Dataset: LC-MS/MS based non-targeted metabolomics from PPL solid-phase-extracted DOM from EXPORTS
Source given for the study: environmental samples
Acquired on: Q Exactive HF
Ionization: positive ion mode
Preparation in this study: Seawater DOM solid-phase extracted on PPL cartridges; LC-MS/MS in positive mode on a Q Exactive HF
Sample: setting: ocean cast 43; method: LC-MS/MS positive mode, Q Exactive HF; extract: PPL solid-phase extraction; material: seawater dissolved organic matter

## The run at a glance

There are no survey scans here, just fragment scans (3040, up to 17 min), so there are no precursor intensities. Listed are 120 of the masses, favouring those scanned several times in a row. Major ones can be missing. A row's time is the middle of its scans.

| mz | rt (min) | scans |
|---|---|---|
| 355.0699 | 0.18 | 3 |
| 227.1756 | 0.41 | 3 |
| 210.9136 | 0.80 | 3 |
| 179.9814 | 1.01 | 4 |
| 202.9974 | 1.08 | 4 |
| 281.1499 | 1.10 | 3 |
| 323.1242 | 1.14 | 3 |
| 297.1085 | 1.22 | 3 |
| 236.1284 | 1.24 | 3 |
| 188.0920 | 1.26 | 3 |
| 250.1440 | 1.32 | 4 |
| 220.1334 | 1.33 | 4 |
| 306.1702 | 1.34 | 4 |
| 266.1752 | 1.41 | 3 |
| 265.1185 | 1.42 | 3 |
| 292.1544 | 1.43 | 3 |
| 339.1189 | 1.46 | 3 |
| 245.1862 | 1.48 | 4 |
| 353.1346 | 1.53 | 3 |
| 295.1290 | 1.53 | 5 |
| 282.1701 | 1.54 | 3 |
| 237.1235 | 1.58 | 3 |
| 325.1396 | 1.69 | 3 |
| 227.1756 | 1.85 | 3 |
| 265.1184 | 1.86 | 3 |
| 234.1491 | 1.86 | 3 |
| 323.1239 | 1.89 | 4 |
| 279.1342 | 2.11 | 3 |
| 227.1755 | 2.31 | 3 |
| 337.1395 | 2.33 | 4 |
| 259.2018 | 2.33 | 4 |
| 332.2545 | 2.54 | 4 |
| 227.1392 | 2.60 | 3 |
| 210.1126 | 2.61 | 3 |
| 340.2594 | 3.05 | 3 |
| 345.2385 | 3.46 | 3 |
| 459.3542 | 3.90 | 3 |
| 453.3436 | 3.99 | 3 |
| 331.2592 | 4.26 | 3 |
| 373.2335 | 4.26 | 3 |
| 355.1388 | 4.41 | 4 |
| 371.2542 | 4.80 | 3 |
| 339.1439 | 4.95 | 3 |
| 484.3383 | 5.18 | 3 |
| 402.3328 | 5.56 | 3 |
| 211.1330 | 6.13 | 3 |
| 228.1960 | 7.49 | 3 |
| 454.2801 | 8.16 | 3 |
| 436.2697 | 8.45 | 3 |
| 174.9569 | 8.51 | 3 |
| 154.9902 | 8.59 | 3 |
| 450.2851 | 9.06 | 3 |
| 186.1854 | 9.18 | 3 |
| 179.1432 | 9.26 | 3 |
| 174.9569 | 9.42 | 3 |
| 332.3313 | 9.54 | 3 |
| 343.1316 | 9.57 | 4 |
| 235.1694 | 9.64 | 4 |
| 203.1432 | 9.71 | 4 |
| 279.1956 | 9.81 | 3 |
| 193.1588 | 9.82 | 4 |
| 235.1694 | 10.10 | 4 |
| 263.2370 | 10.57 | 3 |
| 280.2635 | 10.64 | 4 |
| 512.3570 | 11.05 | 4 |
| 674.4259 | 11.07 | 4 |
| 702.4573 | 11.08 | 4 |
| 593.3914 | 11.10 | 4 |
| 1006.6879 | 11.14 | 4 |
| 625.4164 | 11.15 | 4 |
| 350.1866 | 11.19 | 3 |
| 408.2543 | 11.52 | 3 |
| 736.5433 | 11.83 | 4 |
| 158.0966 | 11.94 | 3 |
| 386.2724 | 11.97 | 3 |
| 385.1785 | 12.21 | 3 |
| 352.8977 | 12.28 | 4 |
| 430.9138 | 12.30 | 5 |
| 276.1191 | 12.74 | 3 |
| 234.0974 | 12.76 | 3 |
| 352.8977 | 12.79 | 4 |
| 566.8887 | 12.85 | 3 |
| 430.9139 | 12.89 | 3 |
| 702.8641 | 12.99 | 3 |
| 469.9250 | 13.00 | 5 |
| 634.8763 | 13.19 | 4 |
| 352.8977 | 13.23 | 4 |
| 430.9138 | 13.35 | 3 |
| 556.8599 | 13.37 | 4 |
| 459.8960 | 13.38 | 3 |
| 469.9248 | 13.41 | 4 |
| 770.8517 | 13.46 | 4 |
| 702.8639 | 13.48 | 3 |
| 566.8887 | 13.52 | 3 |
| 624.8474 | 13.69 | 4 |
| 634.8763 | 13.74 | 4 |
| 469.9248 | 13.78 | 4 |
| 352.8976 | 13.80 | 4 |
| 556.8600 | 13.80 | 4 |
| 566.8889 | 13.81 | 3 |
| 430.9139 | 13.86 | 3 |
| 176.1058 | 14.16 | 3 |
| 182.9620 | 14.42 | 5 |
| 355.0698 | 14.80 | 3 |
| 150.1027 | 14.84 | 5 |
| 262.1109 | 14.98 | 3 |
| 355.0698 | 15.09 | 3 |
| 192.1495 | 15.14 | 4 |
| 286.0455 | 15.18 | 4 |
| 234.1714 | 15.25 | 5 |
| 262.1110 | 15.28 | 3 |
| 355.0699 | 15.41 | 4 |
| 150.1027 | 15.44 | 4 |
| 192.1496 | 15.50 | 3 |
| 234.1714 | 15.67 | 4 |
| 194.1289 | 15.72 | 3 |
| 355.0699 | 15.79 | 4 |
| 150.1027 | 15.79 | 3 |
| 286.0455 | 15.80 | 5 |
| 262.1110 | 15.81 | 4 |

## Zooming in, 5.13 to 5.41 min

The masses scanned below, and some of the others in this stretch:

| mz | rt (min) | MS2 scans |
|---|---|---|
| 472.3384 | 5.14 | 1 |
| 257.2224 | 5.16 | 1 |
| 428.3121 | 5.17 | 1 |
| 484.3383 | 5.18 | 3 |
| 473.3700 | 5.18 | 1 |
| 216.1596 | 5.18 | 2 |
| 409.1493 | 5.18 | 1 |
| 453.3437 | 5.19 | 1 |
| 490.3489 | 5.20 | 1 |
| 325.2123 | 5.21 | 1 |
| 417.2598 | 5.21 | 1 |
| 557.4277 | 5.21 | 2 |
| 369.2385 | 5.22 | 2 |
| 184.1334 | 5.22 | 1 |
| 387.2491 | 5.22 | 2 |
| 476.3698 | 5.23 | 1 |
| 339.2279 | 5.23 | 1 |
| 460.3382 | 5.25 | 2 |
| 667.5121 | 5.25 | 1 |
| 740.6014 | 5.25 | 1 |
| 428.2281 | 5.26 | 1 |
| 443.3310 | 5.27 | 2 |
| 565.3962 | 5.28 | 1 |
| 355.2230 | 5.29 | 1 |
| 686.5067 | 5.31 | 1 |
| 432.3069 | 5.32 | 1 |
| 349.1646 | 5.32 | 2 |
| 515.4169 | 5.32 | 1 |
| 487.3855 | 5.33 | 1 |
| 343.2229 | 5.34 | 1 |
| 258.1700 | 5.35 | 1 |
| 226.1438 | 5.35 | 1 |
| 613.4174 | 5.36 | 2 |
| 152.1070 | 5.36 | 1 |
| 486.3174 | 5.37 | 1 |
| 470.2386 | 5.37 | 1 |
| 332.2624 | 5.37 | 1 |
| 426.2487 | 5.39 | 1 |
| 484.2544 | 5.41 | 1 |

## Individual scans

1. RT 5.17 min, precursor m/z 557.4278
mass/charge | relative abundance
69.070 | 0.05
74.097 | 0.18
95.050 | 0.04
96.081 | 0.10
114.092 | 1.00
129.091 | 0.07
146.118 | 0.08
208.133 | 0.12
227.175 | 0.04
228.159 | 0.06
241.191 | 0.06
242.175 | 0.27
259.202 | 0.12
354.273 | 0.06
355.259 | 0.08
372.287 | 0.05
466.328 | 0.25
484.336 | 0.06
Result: Low-mass fragments fit 129.091 C7H13O2+, 114.092 C6H12NO+, 96.081 C6H10N+, 74.097 C4H12N+. Ranked ion formulas (unconfirmed): C29H57N4O6+, score 0.11.

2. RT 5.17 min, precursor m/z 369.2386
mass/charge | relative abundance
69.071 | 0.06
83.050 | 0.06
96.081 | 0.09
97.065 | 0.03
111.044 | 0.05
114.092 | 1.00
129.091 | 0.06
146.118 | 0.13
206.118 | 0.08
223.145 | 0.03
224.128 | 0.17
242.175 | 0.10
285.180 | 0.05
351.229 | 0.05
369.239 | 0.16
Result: C19H33N2O5+; most likely C19H32N2O5 as [M+H]+. No structure assigned. (p = 0.88). Likely class: Fatty Acyls.
Annotated peaks:
- 369.239 C19H33N2O5+ (precursor)
- 351.229 C19H31N2O4+
- 242.175 C13H24NO3+
- 224.128 C12H18NO3+
- 206.118 C12H16NO2+
- 146.118 C7H16NO2+
- 129.091 C7H13O2+
- 114.092 C6H12NO+
- 111.044 C6H7O2+
- 96.081 C6H10N+
- 83.050 C5H7O+
- 69.071 C5H9+

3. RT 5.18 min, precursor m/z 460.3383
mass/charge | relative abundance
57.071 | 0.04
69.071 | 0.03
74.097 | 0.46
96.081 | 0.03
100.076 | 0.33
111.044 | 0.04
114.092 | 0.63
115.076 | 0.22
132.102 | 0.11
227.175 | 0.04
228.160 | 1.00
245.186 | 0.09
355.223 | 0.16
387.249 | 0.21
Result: Tentative composition C23H46N3O6+. (p = 0.55).
Annotated peaks:
- 245.186 C12H25N2O3+
- 228.160 C12H22NO3+
- 132.102 C6H14NO2+
- 115.076 C6H11O2+
- 114.092 C6H12NO+
- 100.076 C5H10NO+
- 74.097 C4H12N+

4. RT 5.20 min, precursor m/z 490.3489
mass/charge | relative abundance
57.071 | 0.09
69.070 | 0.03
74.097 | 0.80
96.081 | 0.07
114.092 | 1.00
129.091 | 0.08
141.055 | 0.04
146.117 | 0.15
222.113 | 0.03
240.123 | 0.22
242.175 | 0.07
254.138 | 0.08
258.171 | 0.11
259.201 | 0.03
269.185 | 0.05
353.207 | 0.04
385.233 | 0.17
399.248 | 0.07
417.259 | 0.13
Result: The ion is C24H48N3O7+. This ion alone may not settle the call. (p = 0.95).
Annotated peaks:
- 258.171 C13H24NO4+
- 242.175 C13H24NO3+
- 240.123 C12H18NO4+
- 146.117 C7H16NO2+
- 129.091 C7H13O2+
- 114.092 C6H12NO+
- 96.081 C6H10N+
- 74.097 C4H12N+
- 57.071 C4H9+

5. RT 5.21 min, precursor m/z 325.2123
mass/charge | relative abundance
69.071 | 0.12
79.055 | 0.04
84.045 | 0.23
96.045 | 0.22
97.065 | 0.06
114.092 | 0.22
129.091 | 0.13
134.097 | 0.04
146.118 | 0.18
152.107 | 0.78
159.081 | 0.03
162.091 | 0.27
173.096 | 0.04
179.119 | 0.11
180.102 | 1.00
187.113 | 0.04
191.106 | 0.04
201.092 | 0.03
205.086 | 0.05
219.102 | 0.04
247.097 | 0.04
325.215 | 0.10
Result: C17H29N2O4+; most likely C17H28N2O4 as [M+H]+. No structure assigned. (p = 0.74).
Candidates for C17H28N2O4 [M+H]+, with the chance of each:
- COC(=O)CCCCCNC(=O)CCCCCN1CC=CC1=O (in silico): 11%
- none of these: 89%
Annotated peaks:
- 325.215 C17H29N2O4+ (precursor)
- 180.102 C10H14NO2+
- 179.119 C10H15N2O+
- 162.091 C10H12NO+
- 152.107 C9H14NO+
- 146.118 C7H16NO2+
- 134.097 C9H12N+
- 129.091 C7H13O2+
- 114.092 C6H12NO+
- 97.065 C6H9O+
- 96.045 C5H6NO+
- 84.045 C4H6NO+
- 69.071 C5H9+

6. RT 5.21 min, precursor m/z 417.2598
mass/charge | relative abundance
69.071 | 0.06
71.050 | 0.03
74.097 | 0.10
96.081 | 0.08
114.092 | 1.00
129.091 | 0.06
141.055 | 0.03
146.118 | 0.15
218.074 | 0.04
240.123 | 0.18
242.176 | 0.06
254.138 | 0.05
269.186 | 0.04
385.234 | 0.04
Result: C20H37N2O7+; most likely C20H36N2O7 as [M+H]+. No structure assigned. (p = 0.96). Likely class: Fatty Acyls.
Annotated peaks:
- 269.186 C14H25N2O3+
- 242.176 C13H24NO3+
- 146.118 C7H16NO2+
- 129.091 C7H13O2+
- 114.092 C6H12NO+
- 96.081 C6H10N+
- 74.097 C4H12N+
- 69.071 C5H9+

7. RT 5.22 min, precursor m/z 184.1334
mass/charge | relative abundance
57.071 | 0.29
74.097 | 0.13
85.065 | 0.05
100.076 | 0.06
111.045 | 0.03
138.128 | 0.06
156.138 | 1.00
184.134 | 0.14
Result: The ion is C10H18NO2+. Possibly formed in the source. (p = 1.00).
Annotated peaks:
- 184.134 C10H18NO2+ (precursor)
- 156.138 C9H18NO+
- 138.128 C9H16N+
- 100.076 C5H10NO+
- 85.065 C5H9O+
- 74.097 C4H12N+
- 57.071 C4H9+

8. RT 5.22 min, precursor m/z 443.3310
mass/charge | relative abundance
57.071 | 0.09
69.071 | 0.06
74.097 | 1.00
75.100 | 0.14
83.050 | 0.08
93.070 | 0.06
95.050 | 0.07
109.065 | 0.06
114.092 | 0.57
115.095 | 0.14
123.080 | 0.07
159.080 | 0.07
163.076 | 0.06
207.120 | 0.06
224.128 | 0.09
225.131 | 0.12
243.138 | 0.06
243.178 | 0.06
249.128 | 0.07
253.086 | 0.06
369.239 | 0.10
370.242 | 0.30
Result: Tentative composition C23H44N3O5+. The selected precursor is its M+1 isotope peak. (p = 0.62)

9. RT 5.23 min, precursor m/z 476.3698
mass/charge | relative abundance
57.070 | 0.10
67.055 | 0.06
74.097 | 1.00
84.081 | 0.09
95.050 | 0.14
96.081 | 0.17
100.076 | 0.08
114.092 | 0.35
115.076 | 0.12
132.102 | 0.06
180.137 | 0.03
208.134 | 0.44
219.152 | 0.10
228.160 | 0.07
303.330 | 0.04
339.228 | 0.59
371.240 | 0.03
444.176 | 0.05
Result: Low-mass fragments fit 132.102 C6H14NO2+, 115.076 C6H11O2+, 114.092 C6H12NO+, 100.076 C5H10NO+, 96.081 C6H10N+, 95.050 C6H7O+, 84.081 C5H10N+, 74.097 C4H12N+, 67.055 C5H7+, 57.070 C4H9+.

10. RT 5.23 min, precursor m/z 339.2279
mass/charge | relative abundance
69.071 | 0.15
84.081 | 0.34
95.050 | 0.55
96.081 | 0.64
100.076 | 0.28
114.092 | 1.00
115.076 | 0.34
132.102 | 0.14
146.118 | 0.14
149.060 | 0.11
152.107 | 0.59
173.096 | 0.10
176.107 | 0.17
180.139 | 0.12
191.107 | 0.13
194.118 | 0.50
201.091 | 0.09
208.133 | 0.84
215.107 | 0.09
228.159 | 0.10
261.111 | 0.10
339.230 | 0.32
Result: The ion is C18H31N2O4+. (p = 0.99).
Annotated peaks:
- 339.230 C18H31N2O4+ (precursor)
- 208.133 C12H18NO2+
- 194.118 C11H16NO2+
- 191.107 C12H15O2+
- 180.139 C11H18NO+
- 176.107 C11H14NO+
- 173.096 C12H13O+
- 152.107 C9H14NO+
- 149.060 C9H9O2+
- 146.118 C7H16NO2+
- 132.102 C6H14NO2+
- 115.076 C6H11O2+
- 114.092 C6H12NO+
- 100.076 C5H10NO+
- 96.081 C6H10N+
- 95.050 C6H7O+
- 84.081 C5H10N+
- 69.071 C5H9+

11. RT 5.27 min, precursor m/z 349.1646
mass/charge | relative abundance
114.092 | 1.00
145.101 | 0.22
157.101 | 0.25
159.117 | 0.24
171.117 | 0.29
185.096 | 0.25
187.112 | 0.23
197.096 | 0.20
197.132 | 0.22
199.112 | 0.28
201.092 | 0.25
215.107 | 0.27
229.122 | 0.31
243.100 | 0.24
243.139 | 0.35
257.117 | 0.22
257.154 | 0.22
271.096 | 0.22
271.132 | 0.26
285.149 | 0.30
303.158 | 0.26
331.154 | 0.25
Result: C19H25O6+; most likely C19H24O6 as [M+H]+. No structure assigned. (p = 0.87).
Annotated peaks:
- 285.149 C18H21O3+
- 257.154 C17H21O2+
- 257.117 C16H17O3+
- 243.139 C16H19O2+
- 215.107 C14H15O2+
- 201.092 C13H13O2+
- 199.112 C14H15O+
- 197.132 C15H17+
- 197.096 C14H13O+
- 187.112 C13H15O+
- 185.096 C13H13O+
- 171.117 C13H15+
- 159.117 C12H15+
- 145.101 C11H13+

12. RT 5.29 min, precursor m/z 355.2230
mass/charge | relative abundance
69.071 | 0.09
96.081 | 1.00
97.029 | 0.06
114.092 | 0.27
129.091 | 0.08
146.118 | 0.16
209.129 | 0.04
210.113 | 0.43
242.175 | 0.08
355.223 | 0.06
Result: C18H31N2O5+; most likely C18H30N2O5 as [M+H]+. No structure assigned. (p = 0.89).
Annotated peaks:
- 355.223 C18H31N2O5+ (precursor)
- 242.175 C13H24NO3+
- 210.113 C11H16NO3+
- 146.118 C7H16NO2+
- 129.091 C7H13O2+
- 114.092 C6H12NO+
- 97.029 C5H5O2+
- 96.081 C6H10N+
- 69.071 C5H9+

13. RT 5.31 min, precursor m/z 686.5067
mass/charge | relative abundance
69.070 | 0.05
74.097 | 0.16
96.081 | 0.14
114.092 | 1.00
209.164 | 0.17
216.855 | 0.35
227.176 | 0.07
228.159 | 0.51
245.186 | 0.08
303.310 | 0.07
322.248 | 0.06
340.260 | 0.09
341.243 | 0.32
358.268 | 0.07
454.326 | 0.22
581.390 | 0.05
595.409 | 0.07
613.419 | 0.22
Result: Tentative composition C35H68N5O8+. This scan alone may not settle the call. (p = 0.74).
Annotated peaks:
- 613.419 C31H57N4O8+
- 454.326 C19H44N5O7+
- 341.243 C16H31N5O3+•
- 340.260 C18H34N3O3+
- 227.176 C12H23N2O2+
- 209.164 C10H19N5+•
- 114.092 C6H12NO+
- 96.081 C6H10N+
- 74.097 C4H12N+
- 69.070 C5H9+

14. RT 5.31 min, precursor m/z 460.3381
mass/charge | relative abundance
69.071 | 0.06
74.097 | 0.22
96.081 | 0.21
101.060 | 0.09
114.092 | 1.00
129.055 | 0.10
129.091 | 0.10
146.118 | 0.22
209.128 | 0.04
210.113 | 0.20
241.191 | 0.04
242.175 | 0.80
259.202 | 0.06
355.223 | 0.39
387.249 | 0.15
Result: C23H46N3O6+; most likely C23H42N2O6 as [M+NH4]+. No structure assigned. (p = 0.71).
Annotated peaks:
- 259.202 C13H27N2O3+
- 242.175 C13H24NO3+
- 241.191 C13H25N2O2+
- 210.113 C11H16NO3+
- 146.118 C7H16NO2+
- 129.091 C7H13O2+
- 129.055 C6H9O3+
- 114.092 C6H12NO+
- 101.060 C5H9O2+
- 96.081 C6H10N+
- 74.097 C4H12N+
- 69.071 C5H9+

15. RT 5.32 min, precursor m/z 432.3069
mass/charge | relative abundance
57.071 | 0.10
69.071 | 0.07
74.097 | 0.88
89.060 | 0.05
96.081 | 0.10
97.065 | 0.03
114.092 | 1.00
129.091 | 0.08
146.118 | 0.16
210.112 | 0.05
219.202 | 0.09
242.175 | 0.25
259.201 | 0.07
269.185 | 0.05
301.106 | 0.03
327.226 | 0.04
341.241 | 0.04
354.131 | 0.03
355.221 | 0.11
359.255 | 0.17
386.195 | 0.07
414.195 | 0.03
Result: Tentative composition C21H42N3O6+. This ion alone may not settle the call. (p = 0.84).
Annotated peaks:
- 359.255 C18H35N2O5+
- 146.118 C7H16NO2+
- 129.091 C7H13O2+
- 114.092 C6H12NO+
- 96.081 C6H10N+
- 74.097 C4H12N+
- 69.071 C5H9+
- 57.071 C4H9+

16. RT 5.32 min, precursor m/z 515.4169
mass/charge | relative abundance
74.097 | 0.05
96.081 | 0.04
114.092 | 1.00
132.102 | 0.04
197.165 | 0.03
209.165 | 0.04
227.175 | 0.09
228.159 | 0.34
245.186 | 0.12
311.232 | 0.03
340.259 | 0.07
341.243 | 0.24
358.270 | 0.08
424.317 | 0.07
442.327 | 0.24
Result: Low-mass fragments fit 114.092 C6H12NO+, 74.097 C4H12N+.

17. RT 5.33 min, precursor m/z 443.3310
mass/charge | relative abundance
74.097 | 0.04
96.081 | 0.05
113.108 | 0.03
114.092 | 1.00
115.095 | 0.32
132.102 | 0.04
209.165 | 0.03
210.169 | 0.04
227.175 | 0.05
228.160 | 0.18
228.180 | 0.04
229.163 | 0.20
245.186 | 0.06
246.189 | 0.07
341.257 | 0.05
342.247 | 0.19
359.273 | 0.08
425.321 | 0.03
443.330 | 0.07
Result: C23H44N3O5+; most likely C23H43N3O5 as [M+H]+. No structure assigned. The selected precursor is its M+1 isotope peak. (p = 0.73)

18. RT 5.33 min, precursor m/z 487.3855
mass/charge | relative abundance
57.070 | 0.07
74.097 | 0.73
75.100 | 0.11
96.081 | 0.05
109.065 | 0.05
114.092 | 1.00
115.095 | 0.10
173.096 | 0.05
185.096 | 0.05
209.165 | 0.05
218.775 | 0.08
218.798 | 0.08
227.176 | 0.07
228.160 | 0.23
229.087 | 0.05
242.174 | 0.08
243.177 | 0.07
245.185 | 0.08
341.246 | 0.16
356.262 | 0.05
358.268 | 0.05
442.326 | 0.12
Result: Low-mass fragments fit 114.092 C6H12NO+, 109.065 C7H9O+, 74.097 C4H12N+, 57.070 C4H9+. Ranked ion formulas (unconfirmed): C25H51N4O5+, score 0.13.

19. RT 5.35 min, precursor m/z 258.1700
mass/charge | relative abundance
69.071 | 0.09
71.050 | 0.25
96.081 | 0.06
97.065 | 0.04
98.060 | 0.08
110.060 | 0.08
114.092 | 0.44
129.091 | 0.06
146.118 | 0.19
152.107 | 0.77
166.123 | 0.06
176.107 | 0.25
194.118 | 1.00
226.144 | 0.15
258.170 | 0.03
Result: C13H24NO4+; most likely C13H23NO4 as [M+H]+. No structure assigned. (p = 0.85). Likely class: Fatty Acyls.
Annotated peaks:
- 258.170 C13H24NO4+ (precursor)
- 226.144 C12H20NO3+
- 194.118 C11H16NO2+
- 176.107 C11H14NO+
- 166.123 C10H16NO+
- 152.107 C9H14NO+
- 146.118 C7H16NO2+
- 129.091 C7H13O2+
- 114.092 C6H12NO+
- 110.060 C6H8NO+
- 98.060 C5H8NO+
- 96.081 C6H10N+
- 71.050 C4H7O+
- 69.071 C5H9+

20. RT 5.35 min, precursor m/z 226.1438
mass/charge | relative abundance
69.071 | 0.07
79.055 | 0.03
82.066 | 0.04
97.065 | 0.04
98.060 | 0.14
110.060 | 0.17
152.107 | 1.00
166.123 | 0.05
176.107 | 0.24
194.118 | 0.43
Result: C12H20NO3+; most likely C12H19NO3 as [M+H]+. No structure assigned. (p = 0.88).
Annotated peaks:
- 194.118 C11H16NO2+
- 176.107 C11H14NO+
- 166.123 C10H16NO+
- 152.107 C9H14NO+
- 110.060 C6H8NO+
- 98.060 C5H8NO+
- 69.071 C5H9+

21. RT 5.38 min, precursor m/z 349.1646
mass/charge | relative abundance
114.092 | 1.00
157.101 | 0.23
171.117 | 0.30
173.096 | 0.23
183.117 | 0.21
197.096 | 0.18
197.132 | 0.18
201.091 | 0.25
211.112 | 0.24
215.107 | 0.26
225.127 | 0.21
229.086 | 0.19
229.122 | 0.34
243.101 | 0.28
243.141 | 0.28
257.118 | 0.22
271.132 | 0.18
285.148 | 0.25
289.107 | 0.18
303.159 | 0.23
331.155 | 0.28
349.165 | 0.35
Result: C19H25O6+; most likely C19H24O6 as [M+H]+. No structure assigned. (p = 0.87).
Annotated peaks:
- 349.165 C19H25O6+ (precursor)
- 331.155 C19H23O5+
- 289.107 C16H17O5+
- 257.118 C16H17O3+
- 229.086 C14H13O3+
- 215.107 C14H15O2+
- 211.112 C15H15O+
- 201.091 C13H13O2+
- 197.096 C14H13O+
- 183.117 C14H15+
- 173.096 C12H13O+
- 171.117 C13H15+
- 157.101 C12H13+

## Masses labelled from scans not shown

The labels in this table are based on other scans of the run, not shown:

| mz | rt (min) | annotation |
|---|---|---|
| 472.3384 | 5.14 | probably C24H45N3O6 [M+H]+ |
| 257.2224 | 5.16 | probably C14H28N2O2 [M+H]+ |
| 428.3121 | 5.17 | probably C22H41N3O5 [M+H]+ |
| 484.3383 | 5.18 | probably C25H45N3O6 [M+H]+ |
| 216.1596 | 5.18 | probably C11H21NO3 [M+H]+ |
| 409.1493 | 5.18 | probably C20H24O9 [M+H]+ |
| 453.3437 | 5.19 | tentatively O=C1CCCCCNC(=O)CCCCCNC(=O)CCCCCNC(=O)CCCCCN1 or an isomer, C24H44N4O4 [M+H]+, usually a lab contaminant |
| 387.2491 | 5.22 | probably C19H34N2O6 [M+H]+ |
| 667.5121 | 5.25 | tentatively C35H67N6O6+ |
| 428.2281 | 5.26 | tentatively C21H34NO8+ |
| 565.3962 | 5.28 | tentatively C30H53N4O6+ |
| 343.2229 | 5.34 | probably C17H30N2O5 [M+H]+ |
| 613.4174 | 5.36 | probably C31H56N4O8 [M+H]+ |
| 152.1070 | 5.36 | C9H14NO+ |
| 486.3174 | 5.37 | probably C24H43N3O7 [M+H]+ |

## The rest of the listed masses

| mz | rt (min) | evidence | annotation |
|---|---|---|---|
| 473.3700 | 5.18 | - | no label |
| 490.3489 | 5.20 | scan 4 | probably C24H48N3O7+ |
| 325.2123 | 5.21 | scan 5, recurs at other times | probably C17H28N2O4 [M+H]+ (perhaps background, or a peak's tail) |
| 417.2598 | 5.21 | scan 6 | probably C20H36N2O7 [M+H]+ |
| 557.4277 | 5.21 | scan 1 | no label |
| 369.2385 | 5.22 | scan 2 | probably C19H32N2O5 [M+H]+ |
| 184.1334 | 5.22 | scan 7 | C10H18NO2+ |
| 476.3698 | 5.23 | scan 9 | no label |
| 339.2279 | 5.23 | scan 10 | C18H31N2O4+ |
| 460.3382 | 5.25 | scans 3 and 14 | probably C23H42N2O6 [M+NH4]+ |
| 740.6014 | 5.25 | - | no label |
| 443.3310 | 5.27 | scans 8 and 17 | perhaps an isotope peak of C23H44N3O5+ |
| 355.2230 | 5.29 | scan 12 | probably C18H30N2O5 [M+H]+ |
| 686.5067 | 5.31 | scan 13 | tentatively C35H68N5O8+ |
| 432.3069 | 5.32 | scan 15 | tentatively C21H42N3O6+ |
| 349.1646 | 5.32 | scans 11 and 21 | probably C19H24O6 [M+H]+ |
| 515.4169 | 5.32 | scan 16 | no label |
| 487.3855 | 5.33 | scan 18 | no label |
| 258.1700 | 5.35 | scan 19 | probably C13H23NO4 [M+H]+ |
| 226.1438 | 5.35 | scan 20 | probably C12H19NO3 [M+H]+ |
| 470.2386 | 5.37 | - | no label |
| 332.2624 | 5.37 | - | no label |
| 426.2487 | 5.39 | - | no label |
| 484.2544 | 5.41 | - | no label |